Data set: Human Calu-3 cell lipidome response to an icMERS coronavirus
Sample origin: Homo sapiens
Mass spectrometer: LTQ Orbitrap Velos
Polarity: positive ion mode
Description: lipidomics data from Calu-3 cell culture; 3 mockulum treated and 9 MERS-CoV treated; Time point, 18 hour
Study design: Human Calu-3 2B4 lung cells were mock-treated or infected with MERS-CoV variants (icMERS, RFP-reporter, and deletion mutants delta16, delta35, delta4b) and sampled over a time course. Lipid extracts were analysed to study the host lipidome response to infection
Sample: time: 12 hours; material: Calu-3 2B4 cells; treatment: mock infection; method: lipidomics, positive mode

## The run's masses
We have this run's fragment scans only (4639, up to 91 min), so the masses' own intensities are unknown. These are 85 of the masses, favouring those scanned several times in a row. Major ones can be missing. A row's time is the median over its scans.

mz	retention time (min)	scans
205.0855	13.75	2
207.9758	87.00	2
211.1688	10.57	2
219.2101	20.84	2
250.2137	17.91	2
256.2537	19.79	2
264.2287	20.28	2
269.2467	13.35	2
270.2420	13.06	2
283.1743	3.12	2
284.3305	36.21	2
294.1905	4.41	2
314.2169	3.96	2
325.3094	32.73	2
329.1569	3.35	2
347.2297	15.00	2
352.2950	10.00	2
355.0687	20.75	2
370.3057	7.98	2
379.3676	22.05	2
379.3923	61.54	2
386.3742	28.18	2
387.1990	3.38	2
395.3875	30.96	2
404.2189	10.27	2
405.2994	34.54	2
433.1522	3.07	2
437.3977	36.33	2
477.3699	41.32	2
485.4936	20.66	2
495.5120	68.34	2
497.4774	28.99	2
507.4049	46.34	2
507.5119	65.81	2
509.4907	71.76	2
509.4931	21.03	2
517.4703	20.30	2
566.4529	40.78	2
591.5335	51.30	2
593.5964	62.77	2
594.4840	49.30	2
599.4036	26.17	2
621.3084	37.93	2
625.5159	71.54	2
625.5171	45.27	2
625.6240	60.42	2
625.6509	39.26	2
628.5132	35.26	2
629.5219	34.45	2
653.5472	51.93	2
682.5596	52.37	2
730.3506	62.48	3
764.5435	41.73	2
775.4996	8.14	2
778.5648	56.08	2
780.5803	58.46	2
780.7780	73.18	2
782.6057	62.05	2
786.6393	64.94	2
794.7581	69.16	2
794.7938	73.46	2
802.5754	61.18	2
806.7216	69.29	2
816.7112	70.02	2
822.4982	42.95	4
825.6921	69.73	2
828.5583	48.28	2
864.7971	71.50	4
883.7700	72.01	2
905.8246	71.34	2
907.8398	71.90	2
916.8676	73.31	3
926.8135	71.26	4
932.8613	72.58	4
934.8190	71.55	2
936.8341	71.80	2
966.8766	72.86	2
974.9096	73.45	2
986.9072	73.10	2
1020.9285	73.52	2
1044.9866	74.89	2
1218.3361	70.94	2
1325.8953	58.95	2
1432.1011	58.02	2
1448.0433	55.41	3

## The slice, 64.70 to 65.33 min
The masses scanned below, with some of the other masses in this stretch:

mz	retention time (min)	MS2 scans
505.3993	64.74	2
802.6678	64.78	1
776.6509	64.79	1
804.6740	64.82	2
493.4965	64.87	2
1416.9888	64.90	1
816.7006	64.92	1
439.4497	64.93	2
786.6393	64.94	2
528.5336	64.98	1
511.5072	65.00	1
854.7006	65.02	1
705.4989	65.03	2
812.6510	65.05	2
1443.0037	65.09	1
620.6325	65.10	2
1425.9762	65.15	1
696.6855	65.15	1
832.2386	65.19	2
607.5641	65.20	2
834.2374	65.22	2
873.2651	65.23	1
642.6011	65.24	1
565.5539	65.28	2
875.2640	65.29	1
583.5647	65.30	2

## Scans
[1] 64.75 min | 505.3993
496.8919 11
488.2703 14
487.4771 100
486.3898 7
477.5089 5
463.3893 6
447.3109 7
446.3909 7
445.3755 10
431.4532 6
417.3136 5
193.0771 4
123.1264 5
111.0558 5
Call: Ion formula probably C30H53N2O4+. This scan alone may not settle the call.

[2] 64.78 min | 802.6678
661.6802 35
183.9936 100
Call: Ion formula probably C46H93NO7P+. This scan alone may not settle the call.

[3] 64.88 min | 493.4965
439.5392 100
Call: Ion formula probably C33H65O2+. This scan alone may not settle the call. Some main peaks are unassigned, so the spectrum may be mixed.

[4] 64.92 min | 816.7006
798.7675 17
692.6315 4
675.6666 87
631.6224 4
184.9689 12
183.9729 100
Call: Ion formula probably C47H96N2O6P+. The selected precursor is its M+1 isotope peak.

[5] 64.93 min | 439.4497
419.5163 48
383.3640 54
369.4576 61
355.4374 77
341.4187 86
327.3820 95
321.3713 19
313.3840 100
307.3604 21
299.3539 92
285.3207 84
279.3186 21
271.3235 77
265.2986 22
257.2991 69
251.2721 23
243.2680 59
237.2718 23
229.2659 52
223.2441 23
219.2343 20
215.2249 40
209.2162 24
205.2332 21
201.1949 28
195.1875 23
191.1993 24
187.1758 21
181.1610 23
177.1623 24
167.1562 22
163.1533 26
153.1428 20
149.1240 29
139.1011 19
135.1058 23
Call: Composition C29H59O2+; not identified further. This scan alone may not settle the call. Some main peaks are unassigned, so the spectrum may be mixed.

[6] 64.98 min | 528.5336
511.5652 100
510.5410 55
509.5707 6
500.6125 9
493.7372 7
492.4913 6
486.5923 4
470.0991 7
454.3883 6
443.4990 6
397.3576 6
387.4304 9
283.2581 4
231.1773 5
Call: Ion formula probably C33H70NO3+. This scan alone may not settle the call.

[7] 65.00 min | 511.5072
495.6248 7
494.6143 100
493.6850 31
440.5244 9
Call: Composition C33H67O3+; not identified further. This scan alone may not settle the call.

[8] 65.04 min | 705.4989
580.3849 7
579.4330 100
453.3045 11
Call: Ion formula probably C45H70O4P+. This scan alone may not settle the call. (p = 0.71).
Candidates for C45H69O4P [M+H]+, with the chance of each: tris(4-nonylphenyl) phosphate, CCCCCCCCCc1ccc(OP(=O)(Oc2ccc(CCCCCCCCC)cc2)Oc2ccc(CCCCCCCCC)cc2)cc1, p=5%; tris(2-nonylphenyl) phosphate, CCCCCCCCCc1ccccc1OP(=O)(Oc1ccccc1CCCCCCCCC)Oc1ccccc1CCCCCCCCC, p=5%; none of these, p=90%

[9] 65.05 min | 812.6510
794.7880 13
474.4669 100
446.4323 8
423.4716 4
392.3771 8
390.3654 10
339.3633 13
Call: Likely formula C47H90NO7P ([M+H]+, ion C47H91NO7P+). (p = 0.92). Likely class: Glycerophospholipids. This scan alone may not settle the call.
Fragment ions: 474.4669 C32H60NO+; 339.3633 C23H47O+

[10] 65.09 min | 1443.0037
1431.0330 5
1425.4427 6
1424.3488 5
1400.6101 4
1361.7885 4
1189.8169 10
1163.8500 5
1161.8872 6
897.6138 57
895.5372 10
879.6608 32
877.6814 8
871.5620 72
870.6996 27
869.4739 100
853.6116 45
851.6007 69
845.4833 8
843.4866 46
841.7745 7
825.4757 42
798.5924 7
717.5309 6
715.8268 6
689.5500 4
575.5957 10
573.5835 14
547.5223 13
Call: Ion formula probably C79H146NO17P2+. Some main peaks are unassigned, so the spectrum may be mixed.

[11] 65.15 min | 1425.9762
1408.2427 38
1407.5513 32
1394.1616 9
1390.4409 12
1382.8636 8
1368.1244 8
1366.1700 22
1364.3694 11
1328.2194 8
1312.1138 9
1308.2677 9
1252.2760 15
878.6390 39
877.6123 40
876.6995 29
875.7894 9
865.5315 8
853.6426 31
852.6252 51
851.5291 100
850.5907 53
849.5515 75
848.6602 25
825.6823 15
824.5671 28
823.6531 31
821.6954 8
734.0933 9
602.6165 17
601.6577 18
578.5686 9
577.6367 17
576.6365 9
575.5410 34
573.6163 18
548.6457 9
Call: Ion formula probably C79H143O17P2+. Another ion of the same compound would help confirm this. Some main peaks are unassigned, so the spectrum may be mixed.

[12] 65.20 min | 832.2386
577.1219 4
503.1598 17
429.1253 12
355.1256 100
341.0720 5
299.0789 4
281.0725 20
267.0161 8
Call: Reads as siloxane background ion. This scan alone may not settle the call. (p = 0.93)

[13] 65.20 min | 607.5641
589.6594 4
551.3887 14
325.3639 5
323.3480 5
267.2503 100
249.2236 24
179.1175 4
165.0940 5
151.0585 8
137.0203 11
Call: Composition C39H75O4+; not identified further. This scan alone may not settle the call.

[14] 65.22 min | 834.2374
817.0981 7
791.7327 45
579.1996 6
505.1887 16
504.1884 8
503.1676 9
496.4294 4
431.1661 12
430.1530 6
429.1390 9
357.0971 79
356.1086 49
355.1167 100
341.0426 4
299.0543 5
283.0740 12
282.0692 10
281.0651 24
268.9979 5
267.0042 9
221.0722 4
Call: Reads as siloxane background ion. This scan alone may not settle the call. (p = 0.93)

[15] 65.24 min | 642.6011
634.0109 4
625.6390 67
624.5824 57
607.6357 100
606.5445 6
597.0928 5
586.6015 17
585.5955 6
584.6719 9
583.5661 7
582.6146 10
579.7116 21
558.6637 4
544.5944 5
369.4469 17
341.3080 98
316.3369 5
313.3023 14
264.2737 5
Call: Ion formula probably C39H80NO5+.

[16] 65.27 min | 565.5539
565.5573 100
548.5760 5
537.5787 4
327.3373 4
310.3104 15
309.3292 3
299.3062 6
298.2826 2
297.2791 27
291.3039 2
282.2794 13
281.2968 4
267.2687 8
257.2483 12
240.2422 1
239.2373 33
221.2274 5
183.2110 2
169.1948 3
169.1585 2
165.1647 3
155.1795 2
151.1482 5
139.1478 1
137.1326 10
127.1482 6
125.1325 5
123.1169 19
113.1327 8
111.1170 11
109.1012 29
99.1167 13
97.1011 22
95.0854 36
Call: Ion formula probably C37H73O3+. Another ion of the same compound would help confirm this. (p = 0.61).
Fragment ions: 565.5573 precursor; 297.2791 C19H37O2+; 291.3039 C21H39+; 267.2687 C18H35O+; 257.2483 C16H33O2+; 239.2373 C16H31O+; 221.2274 C16H29+; 183.2110 C13H27+; 169.1948 C12H25+; 169.1585 C11H21O+; 165.1647 C12H21+; 155.1795 C11H23+; 151.1482 C11H19+; 139.1478 C10H19+; 137.1326 C10H17+; 127.1482 C9H19+; 125.1325 C9H17+; 123.1169 C9H15+; 113.1327 C8H17+; 111.1170 C8H15+; 109.1012 C8H13+; 99.1167 C7H15+; 97.1011 C7H13+; 95.0854 C7H11+

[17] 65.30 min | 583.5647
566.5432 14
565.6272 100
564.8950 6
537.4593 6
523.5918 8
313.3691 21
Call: Ion formula probably C37H75O4+. This scan alone may not settle the call.

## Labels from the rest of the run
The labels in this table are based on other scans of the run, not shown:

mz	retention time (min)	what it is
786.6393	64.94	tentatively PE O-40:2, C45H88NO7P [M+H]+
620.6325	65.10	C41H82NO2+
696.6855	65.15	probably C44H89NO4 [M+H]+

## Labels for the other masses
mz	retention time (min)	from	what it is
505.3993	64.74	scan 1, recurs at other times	tentatively C30H53N2O4+ (perhaps background, or a peak's tail)
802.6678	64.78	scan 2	tentatively C46H93NO7P+
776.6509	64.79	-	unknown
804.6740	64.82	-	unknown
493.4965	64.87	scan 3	tentatively C33H65O2+ (the spectrum may be mixed)
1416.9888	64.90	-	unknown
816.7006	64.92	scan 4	perhaps an isotope peak of C47H96N2O6P+
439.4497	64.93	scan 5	probably C29H59O2+ (the spectrum may be mixed)
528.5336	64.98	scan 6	tentatively C33H70NO3+
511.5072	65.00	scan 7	probably C33H67O3+
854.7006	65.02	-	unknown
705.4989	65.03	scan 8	tentatively C45H70O4P+
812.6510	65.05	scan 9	probably C47H90NO7P [M+H]+
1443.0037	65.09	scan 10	tentatively C79H146NO17P2+ (the spectrum may be mixed)
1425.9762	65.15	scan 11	tentatively C79H143O17P2+ (the spectrum may be mixed)
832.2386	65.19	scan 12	probably a siloxane background ion
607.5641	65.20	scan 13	probably C39H75O4+
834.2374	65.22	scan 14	probably a siloxane background ion
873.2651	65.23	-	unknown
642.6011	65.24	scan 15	tentatively C39H80NO5+
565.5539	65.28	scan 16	tentatively C37H73O3+
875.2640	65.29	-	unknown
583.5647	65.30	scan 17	tentatively C37H75O4+